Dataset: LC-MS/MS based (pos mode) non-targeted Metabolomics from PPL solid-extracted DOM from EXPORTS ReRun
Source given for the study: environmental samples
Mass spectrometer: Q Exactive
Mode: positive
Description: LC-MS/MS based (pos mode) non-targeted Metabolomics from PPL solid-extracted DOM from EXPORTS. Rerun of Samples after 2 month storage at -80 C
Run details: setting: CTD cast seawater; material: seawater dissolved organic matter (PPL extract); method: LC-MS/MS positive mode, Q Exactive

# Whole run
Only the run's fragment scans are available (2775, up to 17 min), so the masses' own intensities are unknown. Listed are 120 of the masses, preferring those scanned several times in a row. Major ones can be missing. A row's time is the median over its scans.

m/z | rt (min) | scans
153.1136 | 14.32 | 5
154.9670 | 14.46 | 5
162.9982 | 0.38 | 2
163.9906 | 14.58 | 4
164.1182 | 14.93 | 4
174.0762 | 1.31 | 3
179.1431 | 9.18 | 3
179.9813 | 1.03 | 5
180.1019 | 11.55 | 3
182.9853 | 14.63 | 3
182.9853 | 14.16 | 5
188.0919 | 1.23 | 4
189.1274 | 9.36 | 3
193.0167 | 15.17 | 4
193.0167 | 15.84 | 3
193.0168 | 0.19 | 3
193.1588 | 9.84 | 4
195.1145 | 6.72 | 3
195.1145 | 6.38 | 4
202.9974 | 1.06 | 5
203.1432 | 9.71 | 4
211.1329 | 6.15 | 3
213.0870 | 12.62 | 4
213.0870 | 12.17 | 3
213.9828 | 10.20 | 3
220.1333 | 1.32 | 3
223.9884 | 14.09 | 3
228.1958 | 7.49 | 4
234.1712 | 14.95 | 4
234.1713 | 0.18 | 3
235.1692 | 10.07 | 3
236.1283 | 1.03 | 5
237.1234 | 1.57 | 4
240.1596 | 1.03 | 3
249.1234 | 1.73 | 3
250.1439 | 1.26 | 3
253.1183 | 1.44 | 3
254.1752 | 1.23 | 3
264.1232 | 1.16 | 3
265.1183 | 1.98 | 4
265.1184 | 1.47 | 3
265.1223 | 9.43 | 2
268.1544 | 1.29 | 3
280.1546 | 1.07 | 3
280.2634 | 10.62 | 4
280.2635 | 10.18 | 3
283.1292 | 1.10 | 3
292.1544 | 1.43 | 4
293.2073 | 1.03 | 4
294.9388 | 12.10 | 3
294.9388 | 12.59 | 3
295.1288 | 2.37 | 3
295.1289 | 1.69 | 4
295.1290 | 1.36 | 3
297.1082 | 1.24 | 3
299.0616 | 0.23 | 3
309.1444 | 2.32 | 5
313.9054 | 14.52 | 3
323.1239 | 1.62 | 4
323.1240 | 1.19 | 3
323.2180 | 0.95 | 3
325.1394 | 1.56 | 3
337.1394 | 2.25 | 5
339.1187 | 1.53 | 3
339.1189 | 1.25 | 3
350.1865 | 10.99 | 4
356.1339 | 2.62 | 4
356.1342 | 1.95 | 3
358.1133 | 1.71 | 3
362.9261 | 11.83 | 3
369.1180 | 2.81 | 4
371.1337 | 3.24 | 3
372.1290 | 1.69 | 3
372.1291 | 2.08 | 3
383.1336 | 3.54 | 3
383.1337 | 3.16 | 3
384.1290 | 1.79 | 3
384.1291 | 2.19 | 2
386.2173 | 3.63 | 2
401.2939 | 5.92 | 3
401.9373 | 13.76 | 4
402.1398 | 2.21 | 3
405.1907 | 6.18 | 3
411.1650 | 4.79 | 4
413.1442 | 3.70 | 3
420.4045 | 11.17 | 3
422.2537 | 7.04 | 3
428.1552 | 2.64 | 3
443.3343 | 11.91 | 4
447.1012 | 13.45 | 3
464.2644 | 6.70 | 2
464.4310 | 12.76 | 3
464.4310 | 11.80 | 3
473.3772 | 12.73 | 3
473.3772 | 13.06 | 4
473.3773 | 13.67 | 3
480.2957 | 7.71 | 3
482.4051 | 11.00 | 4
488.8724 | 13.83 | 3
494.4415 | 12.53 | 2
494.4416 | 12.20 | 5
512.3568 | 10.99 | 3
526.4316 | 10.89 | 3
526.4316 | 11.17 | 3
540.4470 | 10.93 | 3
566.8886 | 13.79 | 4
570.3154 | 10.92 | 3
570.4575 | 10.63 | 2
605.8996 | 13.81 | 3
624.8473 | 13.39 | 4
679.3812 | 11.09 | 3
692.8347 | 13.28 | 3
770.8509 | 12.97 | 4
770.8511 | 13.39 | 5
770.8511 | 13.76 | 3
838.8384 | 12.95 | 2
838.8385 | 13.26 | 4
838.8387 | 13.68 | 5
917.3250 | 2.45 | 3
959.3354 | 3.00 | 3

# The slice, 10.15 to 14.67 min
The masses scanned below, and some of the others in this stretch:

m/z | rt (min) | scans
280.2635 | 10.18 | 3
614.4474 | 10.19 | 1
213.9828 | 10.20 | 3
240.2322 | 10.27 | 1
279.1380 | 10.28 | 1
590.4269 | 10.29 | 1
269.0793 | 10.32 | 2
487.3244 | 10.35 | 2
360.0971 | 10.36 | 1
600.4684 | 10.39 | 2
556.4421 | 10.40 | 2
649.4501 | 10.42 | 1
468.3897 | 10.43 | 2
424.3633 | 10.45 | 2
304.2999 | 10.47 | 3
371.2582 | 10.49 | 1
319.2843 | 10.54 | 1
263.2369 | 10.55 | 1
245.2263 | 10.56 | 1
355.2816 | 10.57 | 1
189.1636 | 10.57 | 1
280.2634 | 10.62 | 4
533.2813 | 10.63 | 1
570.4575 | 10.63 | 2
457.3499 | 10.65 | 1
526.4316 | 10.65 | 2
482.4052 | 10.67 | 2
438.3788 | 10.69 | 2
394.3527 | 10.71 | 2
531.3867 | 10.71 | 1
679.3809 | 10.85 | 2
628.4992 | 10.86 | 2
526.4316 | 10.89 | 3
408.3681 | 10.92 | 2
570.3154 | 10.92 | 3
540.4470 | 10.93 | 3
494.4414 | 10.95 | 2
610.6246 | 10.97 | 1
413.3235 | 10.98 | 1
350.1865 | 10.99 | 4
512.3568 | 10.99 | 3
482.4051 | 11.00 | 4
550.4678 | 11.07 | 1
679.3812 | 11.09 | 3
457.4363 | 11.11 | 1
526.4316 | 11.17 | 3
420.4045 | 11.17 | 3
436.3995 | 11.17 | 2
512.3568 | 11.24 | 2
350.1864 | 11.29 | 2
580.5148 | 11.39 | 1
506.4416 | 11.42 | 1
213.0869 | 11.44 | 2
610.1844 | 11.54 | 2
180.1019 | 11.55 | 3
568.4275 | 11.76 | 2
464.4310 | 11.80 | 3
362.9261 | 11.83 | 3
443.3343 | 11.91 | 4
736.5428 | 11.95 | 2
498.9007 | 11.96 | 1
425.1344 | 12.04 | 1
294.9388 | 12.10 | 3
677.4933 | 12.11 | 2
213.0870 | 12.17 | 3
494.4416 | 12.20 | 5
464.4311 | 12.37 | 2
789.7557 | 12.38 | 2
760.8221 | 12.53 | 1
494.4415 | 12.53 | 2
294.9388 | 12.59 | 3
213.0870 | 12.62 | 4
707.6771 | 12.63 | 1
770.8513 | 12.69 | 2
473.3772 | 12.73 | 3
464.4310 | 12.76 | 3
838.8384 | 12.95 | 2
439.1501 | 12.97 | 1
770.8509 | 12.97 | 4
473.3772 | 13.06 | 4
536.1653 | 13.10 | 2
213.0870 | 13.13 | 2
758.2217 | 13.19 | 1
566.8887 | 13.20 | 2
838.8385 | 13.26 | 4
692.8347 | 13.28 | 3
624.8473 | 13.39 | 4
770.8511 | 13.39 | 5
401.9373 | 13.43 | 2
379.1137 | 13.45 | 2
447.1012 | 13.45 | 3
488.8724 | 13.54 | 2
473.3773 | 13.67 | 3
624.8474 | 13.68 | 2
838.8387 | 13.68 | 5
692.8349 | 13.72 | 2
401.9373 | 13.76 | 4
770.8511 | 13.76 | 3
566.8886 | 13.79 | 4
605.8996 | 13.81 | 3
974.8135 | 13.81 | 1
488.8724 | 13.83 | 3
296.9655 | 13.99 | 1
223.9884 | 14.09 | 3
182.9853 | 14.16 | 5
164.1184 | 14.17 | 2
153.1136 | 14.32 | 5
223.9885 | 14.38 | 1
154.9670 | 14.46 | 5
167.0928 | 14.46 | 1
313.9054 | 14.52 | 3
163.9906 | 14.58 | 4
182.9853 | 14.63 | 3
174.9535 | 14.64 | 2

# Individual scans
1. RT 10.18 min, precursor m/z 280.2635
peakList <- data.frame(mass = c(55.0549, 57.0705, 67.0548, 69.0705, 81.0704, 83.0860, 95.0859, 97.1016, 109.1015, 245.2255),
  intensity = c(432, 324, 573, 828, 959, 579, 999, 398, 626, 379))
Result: A weak lead: FA 18:2 amide, C18H33NO, [M+H]+.
Assigned peaks: 55.0549 = C4H7+ | 57.0705 = C4H9+ | 67.0548 = C5H7+ | 69.0705 = C5H9+ | 81.0704 = C6H9+ | 83.0860 = C6H11+ | 95.0859 = C7H11+ | 97.1016 = C7H13+ | 109.1015 = C8H13+

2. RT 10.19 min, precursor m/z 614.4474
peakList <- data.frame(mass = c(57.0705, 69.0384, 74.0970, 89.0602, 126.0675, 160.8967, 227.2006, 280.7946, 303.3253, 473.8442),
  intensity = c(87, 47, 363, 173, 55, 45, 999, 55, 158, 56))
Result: The ion is C30H64NO11+. Likely class: Fatty Acyls.
Assigned peaks: 57.0705 = C4H9+ | 89.0602 = C4H9O2+ | 227.2006 = C14H27O2+

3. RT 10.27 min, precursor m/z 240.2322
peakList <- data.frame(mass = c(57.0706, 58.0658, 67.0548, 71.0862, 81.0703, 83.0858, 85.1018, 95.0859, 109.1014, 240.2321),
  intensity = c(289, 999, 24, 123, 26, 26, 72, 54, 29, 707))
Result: C15H30NO+; most likely C15H29NO as [M+H]+. No structure assigned.
Assigned peaks: 57.0706 = C4H9+ | 58.0658 = C3H8N+ | 71.0862 = C5H11+ | 85.1018 = C6H13+ | 95.0859 = C7H11+ | 240.2321 = C15H30NO+ precursor

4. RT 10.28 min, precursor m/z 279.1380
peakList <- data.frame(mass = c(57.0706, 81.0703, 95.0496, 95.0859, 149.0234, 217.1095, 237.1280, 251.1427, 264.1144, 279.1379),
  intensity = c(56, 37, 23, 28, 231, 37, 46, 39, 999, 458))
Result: The ion is C19H19O2+.
Assigned peaks: 57.0706 = C4H9+ | 237.1280 = C17H17O+ loss of C2H2O | 264.1144 = C18H16O2+• | 279.1379 = C19H19O2+ precursor

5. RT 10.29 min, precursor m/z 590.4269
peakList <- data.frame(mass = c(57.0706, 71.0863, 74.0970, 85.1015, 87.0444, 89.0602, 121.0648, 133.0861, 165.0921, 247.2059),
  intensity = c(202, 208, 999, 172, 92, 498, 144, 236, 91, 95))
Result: The ion is C31H60NO9+.
Assigned peaks: 57.0706 = C4H9+ | 71.0863 = C5H11+ | 85.1015 = C6H13+ | 87.0444 = C4H7O2+ | 121.0648 = C8H9O+ | 165.0921 = C10H13O2+ | 247.2059 = C17H27O+

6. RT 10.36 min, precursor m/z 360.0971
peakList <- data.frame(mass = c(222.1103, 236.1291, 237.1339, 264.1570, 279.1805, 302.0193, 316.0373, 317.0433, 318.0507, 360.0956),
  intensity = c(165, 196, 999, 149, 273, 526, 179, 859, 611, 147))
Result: Neutral losses: C3H6 to 318.0507. Tentative formulas, best first: C16H20NNaO5P+, score 0.10. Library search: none.

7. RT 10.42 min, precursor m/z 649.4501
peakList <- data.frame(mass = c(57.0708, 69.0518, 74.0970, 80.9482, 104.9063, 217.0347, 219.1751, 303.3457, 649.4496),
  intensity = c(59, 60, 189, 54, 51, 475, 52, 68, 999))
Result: C32H66NaO11+; most likely C32H66O11 as [M+Na]+. No structure assigned. Likely class: Organooxygen compounds. Another ion of the same compound would help confirm this.
Assigned peaks: 57.0708 = C4H9+ | 217.0347 = C8H9O7+ | 219.1751 = C15H23O+ | 649.4496 = C32H66NaO11+ precursor

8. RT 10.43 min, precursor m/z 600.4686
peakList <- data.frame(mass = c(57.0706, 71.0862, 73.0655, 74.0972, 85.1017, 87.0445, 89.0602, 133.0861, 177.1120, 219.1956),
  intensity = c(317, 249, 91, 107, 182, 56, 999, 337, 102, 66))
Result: The ion is C30H66NO10+. Likely class: Organooxygen compounds.
Assigned peaks: 57.0706 = C4H9+ | 71.0862 = C5H11+ | 73.0655 = C4H9O+ | 85.1017 = C6H13+ | 87.0445 = C4H7O2+ | 89.0602 = C4H9O2+ | 133.0861 = C6H13O3+ | 177.1120 = C8H17O4+ | 219.1956 = C12H27O3+

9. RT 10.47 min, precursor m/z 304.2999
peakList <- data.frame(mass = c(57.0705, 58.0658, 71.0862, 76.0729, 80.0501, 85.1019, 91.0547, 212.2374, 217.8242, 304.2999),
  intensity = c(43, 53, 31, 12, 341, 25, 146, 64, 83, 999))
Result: The ion is C21H38N+.
Assigned peaks: 57.0705 = C4H9+ | 58.0658 = C3H8N+ | 71.0862 = C5H11+ | 80.0501 = C5H6N+ | 85.1019 = C6H13+ | 91.0547 = C7H7+ | 212.2374 = C14H30N+ loss of C7H8 | 304.2999 = C21H38N+ precursor

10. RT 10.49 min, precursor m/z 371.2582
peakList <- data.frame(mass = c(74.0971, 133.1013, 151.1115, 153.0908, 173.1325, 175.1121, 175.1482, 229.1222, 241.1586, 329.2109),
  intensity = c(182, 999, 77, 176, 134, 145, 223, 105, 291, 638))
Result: The ion is C24H35O3+.
Assigned peaks: 133.1013 = C10H13+ | 151.1115 = C10H15O+ | 153.0908 = C9H13O2+ | 173.1325 = C13H17+ | 175.1121 = C12H15O+ | 175.1482 = C13H19+ | 229.1222 = C15H17O2+ | 241.1586 = C17H21O+

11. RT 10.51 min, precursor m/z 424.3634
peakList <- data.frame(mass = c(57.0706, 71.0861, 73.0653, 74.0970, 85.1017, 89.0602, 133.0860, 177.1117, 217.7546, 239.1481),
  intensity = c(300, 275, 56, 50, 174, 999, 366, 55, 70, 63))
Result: Tentatively Laureth-5, CCCCCCCCCCCCOCCOCCOCCOCCOCCO or a related isomer (C22H46O6, [M+NH4]+). Likely class: Organooxygen compounds.
Assigned peaks: 57.0706 = C4H9+ | 71.0861 = C5H11+ | 73.0653 = C4H9O+ | 85.1017 = C6H13+

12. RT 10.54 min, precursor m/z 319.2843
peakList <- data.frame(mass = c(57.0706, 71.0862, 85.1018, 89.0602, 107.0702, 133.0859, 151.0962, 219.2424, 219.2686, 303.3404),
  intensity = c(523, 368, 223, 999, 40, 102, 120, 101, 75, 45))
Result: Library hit: Triethylene Glycol Monododecyl Ether; C18H38O4; [M+H]+; CCCCCCCCCCCCOCCOCCOCCO. Chain, branch and double-bond positions are not determined.
Assigned peaks: 57.0706 = C4H9+ | 71.0862 = C5H11+ | 85.1018 = C6H13+ | 107.0702 = C4H11O3+ | 151.0962 = C6H15O4+

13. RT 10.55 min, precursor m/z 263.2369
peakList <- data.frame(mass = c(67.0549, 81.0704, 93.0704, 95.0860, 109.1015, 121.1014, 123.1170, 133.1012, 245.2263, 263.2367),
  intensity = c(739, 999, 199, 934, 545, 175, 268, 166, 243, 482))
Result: The ion is C18H31O+. Likely class: Fatty Acyls.
Assigned peaks: 67.0549 = C5H7+ | 81.0704 = C6H9+ | 93.0704 = C7H9+ | 95.0860 = C7H11+ | 109.1015 = C8H13+ | 121.1014 = C9H13+ | 123.1170 = C9H15+ | 133.1012 = C10H13+ | 245.2263 = C18H29+ loss of H2O | 263.2367 = C18H31O+ precursor

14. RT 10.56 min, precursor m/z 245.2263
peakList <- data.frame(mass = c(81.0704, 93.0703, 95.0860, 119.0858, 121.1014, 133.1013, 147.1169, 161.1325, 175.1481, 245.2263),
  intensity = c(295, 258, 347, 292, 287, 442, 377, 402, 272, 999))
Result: The ion is C18H29+.
Assigned peaks: 81.0704 = C6H9+ | 93.0703 = C7H9+ | 95.0860 = C7H11+ | 119.0858 = C9H11+ | 121.1014 = C9H13+ | 133.1013 = C10H13+ | 147.1169 = C11H15+ loss of C7H14 | 161.1325 = C12H17+ loss of C6H12 | 175.1481 = C13H19+ loss of C5H10 | 245.2263 = C18H29+ precursor

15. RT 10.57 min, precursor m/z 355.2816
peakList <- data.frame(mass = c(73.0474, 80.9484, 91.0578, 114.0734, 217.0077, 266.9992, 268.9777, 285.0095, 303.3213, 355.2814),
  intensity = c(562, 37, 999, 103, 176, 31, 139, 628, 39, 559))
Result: Likely siloxane background ion.

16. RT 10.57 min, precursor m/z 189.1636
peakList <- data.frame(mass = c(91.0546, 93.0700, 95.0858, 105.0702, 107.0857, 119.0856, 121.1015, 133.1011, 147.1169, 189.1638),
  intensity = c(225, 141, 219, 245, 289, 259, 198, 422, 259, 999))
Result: The ion is C14H21+.
Assigned peaks: 91.0546 = C7H7+ loss of C7H14 | 93.0700 = C7H9+ loss of C7H12 | 95.0858 = C7H11+ loss of C7H10 | 105.0702 = C8H9+ loss of C6H12 | 107.0857 = C8H11+ loss of C6H10 | 119.0856 = C9H11+ loss of C5H10 | 121.1015 = C9H13+ loss of C5H8 | 133.1011 = C10H13+ loss of C4H8 | 147.1169 = C11H15+ loss of C3H6 | 189.1638 = C14H21+ precursor

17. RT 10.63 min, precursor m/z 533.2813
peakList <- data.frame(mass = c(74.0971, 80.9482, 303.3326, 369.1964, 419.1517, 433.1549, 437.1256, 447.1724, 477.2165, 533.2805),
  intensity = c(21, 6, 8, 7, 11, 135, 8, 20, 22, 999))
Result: C35H37N2O3+; most likely C35H36N2O3 as [M+H]+. No structure assigned. Likely class: Benzopyrans.
Assigned peaks: 74.0971 = C4H12N+ | 369.1964 = C25H25N2O+ | 433.1549 = C28H21N2O3+ | 447.1724 = C29H23N2O3+ loss of C6H14 | 533.2805 = C35H37N2O3+ precursor

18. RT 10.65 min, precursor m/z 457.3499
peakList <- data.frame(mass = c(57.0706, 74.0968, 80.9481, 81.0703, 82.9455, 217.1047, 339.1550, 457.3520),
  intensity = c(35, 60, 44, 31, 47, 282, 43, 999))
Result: C24H50NaO6+; most likely C24H50O6 as [M+Na]+. No structure assigned.
Assigned peaks: 57.0706 = C4H9+ | 81.0703 = C6H9+ | 217.1047 = C8H18NaO5+ | 457.3520 = C24H50NaO6+ precursor

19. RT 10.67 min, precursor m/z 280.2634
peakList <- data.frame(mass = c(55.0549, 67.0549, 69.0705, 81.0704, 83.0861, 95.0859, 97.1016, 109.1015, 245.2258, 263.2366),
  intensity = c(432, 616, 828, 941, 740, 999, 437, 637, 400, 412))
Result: A weak lead: FA 18:2 amide, C18H33NO, [M+H]+.
Assigned peaks: 55.0549 = C4H7+ | 67.0549 = C5H7+ | 69.0705 = C5H9+ | 81.0704 = C6H9+ | 83.0861 = C6H11+ | 95.0859 = C7H11+ | 97.1016 = C7H13+ | 109.1015 = C8H13+ | 263.2366 = C18H31O+ loss of NH3

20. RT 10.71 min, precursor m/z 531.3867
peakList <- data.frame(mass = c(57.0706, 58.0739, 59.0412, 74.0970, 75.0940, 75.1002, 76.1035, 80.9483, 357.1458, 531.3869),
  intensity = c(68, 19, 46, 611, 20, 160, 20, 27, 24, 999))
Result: The ion is C27H56NaO8+. Another ion of the same compound would help confirm this.

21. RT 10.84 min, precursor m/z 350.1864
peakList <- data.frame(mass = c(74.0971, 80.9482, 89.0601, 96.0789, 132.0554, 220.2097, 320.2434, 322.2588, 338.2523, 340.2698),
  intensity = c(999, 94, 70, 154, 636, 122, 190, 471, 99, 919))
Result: Small ions: 89.0601 C4H9O2+, 74.0971 C4H12N+. No formula scored well. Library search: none.

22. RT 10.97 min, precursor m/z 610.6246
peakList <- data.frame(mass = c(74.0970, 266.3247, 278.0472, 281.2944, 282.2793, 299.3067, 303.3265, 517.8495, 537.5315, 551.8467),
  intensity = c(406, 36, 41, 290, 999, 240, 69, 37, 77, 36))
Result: Small ions: 74.0970 C4H12N+. Tentative formulas, best first: C38H80N3O2+, score 0.45. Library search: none.

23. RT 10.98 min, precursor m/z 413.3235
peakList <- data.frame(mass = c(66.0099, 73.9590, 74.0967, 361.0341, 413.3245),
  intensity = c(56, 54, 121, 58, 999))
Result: The ion is C22H46NaO5+. Another ion of the same compound would help confirm this.

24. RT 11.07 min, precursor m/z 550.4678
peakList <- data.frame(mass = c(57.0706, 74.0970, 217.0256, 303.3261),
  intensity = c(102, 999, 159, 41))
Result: Small ions: 74.0970 C4H12N+. Tentative formulas, best first: C30H64NO7+, score 0.51. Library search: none.

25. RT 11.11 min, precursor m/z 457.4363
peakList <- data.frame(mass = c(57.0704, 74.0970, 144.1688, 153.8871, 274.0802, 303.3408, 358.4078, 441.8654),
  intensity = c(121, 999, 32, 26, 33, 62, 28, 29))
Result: Tentative formulas, best first: C27H57N2O3+, score 0.65. If right, neutral C27H56N2O3, [M+H]+. Assuming C27H57N2O3+: assigned product ions: 74.0970 C4H12N+, 57.0704 C4H9+. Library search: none.

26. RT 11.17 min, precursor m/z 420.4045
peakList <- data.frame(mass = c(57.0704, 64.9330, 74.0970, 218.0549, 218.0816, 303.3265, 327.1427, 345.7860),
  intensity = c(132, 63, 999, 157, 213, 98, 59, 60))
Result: Small ions: 74.0970 C4H12N+, 57.0704 C4H9+. No formula scored well. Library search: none.

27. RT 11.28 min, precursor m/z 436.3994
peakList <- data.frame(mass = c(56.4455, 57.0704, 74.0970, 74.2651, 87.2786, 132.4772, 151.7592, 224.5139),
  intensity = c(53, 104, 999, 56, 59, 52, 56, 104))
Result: The ion is C24H54NO5+. This scan alone may not settle the call.
Assigned peaks: 57.0704 = C4H9+

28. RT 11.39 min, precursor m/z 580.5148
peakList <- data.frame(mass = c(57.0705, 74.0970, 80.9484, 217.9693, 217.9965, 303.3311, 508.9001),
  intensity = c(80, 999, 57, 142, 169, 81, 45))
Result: Small ions: 74.0970 C4H12N+, 57.0705 C4H9+. No formula scored well. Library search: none.

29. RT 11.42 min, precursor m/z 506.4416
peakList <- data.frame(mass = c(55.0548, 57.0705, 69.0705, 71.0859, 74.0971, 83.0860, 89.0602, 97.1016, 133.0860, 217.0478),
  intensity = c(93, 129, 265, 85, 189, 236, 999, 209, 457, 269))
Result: Tentatively CCCCCCCCC=CCCCCCCCCOCCOCCOCCOCCOCCO or a related isomer (C28H56O6, [M+NH4]+). Likely class: Organooxygen compounds.
Assigned peaks: 55.0548 = C4H7+ | 57.0705 = C4H9+ | 69.0705 = C5H9+ | 71.0859 = C5H11+ | 83.0860 = C6H11+ | 97.1016 = C7H13+

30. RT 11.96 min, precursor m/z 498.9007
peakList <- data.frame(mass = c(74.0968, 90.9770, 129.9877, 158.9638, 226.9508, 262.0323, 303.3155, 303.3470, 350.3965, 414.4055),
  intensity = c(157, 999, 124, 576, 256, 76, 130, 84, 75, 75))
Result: Likely salt cluster ion.

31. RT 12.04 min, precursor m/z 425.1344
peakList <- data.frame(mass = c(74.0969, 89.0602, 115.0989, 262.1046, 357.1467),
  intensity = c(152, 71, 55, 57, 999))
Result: Small ions: 89.0602 C4H9O2+, 74.0969 C4H12N+. No formula scored well. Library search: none.

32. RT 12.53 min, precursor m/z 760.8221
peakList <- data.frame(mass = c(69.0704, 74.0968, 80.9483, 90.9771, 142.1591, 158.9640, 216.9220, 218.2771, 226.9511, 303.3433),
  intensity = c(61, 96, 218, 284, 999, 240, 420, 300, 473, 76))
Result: Small ions: 142.1591 C9H20N+, 74.0968 C4H12N+, 69.0704 C5H9+. No formula scored well. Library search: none.

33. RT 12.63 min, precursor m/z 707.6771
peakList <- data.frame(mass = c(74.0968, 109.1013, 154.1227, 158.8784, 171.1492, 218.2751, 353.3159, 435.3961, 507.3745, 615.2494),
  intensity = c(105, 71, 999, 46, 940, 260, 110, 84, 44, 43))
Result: Small ions: 171.1492 C9H19N2O+, 154.1227 C9H16NO+, 109.1013 C8H13+, 74.0968 C4H12N+. Tentative formulas, best first: C43H87N4O3+, score 0.11. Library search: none.

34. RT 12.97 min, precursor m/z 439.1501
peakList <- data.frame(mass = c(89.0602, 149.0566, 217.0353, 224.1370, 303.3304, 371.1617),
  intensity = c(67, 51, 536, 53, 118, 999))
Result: Tentative formulas, best first: C23H23N2O7+, score 0.78. If right, neutral C23H22N2O7, [M+H]+. Assuming C23H23N2O7+: assigned ions: 217.0353 C8H9O7+, 149.0566 C4H9N2O4+, 89.0602 C4H9O2+. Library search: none.

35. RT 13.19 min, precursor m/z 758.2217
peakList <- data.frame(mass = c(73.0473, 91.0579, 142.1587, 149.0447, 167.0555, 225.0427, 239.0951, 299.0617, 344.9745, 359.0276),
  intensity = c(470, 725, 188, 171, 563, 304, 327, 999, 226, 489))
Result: Likely siloxane background ion.

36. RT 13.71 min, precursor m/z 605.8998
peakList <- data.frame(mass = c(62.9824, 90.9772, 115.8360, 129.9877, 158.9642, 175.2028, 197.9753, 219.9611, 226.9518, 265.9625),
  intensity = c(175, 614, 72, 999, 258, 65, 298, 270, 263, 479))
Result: Likely inorganic or metal-containing ion.

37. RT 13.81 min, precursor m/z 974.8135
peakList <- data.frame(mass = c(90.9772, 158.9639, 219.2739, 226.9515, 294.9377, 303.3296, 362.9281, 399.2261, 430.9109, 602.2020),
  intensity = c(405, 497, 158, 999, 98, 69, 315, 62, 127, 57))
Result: Likely salt cluster ion.

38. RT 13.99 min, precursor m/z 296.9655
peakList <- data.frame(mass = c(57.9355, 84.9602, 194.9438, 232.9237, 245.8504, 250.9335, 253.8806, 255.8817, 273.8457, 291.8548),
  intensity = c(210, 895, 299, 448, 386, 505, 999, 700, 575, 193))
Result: Likely inorganic or metal-containing ion.

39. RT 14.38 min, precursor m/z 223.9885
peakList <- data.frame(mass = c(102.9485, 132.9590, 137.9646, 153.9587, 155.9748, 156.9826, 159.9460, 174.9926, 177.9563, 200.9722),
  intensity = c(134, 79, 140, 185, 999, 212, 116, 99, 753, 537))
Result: Likely inorganic or metal-containing ion.

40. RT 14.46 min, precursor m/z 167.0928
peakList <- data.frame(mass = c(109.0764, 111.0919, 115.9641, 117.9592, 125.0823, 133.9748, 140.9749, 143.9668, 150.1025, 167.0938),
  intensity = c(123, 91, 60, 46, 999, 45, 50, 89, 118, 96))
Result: C7H11N4O+; most likely C7H10N4O as [M+H]+. No structure assigned. Likely class: Organonitrogen compounds.
Assigned peaks: 109.0764 = C6H9N2+ loss of CH2N2O | 111.0919 = C6H11N2+ loss of CN2O | 125.0823 = C5H9N4+ loss of C2H2O | 167.0938 = C7H11N4O+ precursor
Ranked candidates for C7H10N4O [M+H]+: 0.06 CC(=O)Nc1nc(C)nc(C)n1 (in silico) | 0.05 CC(=O)Nc1nnc(C)c(C)n1 (in silico) | 0.04 N-[6-(methylamino)pyrimidin-4-yl]acetamide, CNc1cc(NC(C)=O)ncn1 | 0.85 other

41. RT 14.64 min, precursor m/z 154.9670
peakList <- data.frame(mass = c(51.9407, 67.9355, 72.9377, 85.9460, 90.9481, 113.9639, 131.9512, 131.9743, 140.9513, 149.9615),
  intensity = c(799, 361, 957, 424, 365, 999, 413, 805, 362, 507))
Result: Likely inorganic or metal-containing ion.

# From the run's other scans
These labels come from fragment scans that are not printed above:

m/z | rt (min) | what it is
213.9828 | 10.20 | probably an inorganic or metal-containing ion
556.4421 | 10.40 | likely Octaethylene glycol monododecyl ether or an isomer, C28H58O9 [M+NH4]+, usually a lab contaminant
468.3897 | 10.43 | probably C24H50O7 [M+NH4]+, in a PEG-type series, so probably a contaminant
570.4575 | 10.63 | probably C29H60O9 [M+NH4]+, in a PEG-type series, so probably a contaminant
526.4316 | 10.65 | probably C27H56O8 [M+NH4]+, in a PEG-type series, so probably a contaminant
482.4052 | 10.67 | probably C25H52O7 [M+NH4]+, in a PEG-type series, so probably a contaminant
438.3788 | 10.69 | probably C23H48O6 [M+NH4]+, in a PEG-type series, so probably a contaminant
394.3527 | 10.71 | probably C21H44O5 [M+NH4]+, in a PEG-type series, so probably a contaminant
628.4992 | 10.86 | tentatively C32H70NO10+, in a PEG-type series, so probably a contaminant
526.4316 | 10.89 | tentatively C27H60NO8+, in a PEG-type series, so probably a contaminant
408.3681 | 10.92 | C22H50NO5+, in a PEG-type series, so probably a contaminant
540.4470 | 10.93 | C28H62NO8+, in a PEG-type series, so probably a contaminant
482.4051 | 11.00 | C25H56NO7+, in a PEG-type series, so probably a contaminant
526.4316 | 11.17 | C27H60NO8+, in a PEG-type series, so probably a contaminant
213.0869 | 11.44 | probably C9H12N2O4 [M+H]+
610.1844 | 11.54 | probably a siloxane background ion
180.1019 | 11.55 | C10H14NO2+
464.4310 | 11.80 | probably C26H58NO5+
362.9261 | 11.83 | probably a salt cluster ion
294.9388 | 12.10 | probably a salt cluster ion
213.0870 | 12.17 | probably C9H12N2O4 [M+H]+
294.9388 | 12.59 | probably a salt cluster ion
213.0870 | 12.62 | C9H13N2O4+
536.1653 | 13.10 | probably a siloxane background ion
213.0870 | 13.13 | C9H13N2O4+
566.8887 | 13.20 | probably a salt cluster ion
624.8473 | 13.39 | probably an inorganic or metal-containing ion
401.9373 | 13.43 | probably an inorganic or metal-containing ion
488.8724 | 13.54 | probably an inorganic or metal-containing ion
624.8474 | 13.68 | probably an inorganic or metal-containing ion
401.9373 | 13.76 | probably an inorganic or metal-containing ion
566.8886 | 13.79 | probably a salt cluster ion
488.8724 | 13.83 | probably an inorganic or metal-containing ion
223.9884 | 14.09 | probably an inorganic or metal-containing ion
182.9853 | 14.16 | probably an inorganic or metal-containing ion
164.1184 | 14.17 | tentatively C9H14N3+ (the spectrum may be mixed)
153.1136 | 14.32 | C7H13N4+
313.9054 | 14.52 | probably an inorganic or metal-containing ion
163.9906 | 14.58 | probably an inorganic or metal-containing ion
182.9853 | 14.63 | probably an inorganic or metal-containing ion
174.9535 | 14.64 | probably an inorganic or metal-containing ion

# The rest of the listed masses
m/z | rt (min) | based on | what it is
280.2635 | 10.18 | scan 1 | tentatively FA 18:2 amide, C18H33NO [M+H]+
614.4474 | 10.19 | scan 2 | C30H64NO11+
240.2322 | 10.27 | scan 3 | probably C15H29NO [M+H]+
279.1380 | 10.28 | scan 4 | C19H19O2+
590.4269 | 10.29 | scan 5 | C31H60NO9+
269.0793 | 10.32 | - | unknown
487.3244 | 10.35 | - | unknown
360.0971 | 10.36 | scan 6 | unknown
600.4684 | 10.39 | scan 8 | C30H66NO10+, in a PEG-type series, so probably a contaminant
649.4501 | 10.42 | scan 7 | probably C32H66O11 [M+Na]+
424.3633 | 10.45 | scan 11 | tentatively Laureth-5 or an isomer, C22H46O6 [M+NH4]+, usually a lab contaminant
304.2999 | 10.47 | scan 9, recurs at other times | C21H38N+ (perhaps background, or a peak's tail)
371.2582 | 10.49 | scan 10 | C24H35O3+
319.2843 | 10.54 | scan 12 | putatively Triethylene Glycol Monododecyl Ether or an isomer, C18H38O4 [M+H]+, usually a lab contaminant
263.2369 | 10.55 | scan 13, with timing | probably [M+H-NH3]+ of the molecule that gives 280.2634 (tentatively FA 18:2 amide)
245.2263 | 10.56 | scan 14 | C18H29+
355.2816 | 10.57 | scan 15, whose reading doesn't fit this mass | unknown
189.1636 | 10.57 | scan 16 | C14H21+
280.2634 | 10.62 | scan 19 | tentatively FA 18:2 amide, C18H33NO [M+H]+
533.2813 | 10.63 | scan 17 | probably C35H36N2O3 [M+H]+
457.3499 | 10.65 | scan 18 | probably C24H50O6 [M+Na]+
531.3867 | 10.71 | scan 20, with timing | probably [M+Na]+ of the molecule that gives 526.4316 (C27H56O8), in a PEG-type series, so probably a contaminant
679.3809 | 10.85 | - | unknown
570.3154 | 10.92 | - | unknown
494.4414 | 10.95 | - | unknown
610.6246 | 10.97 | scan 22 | unknown
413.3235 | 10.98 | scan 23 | probably C22H46NaO5+
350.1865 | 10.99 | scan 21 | unknown
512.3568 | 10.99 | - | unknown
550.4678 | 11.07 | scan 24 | unknown
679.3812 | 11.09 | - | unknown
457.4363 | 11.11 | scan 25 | unknown
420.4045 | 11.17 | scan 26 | unknown
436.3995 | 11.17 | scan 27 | probably C24H54NO5+, in a PEG-type series, so probably a contaminant
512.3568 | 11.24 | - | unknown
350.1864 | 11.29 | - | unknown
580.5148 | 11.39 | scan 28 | unknown
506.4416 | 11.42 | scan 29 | tentatively CCCCCCCCC=CCCCCCCCCOCCOCCOCCOCCOCCO or an isomer, C28H56O6 [M+NH4]+, usually a lab contaminant
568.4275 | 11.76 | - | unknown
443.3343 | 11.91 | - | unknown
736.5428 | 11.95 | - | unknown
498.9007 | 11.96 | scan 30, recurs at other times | probably a salt cluster ion (perhaps background, or a peak's tail)
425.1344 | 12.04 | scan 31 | unknown
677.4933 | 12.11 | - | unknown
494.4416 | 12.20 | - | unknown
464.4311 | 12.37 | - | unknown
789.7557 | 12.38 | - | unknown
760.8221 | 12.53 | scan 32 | unknown
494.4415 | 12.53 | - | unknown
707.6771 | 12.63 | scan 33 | unknown
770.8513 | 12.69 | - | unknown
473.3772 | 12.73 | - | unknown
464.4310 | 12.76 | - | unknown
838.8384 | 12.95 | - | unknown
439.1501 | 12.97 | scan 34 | unknown
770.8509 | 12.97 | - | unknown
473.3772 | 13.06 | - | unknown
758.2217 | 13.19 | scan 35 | probably a siloxane background ion
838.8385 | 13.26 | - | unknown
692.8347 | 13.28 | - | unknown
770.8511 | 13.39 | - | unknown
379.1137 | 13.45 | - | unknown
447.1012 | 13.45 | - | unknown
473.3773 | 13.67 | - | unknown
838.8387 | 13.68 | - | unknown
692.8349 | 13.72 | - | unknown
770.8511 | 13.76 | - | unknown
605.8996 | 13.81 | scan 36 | probably an inorganic or metal-containing ion
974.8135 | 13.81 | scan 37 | probably a salt cluster ion
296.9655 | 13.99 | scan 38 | probably an inorganic or metal-containing ion
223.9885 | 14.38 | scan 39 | probably an inorganic or metal-containing ion
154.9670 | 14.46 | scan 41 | probably an inorganic or metal-containing ion
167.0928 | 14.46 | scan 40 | probably C7H10N4O [M+H]+

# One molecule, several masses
- At 10.62 min, 2 masses probably come from one molecule, tentatively FA 18:2 amide (C18H33NO): 280.2634 [M+H]+ and 263.2369 [M+H-NH3]+.
- At 10.65 min, 2 masses probably come from one molecule, C27H56O8, in a PEG-type series, so probably a contaminant: 526.4316 [M+NH4]+ and 531.3867 [M+Na]+.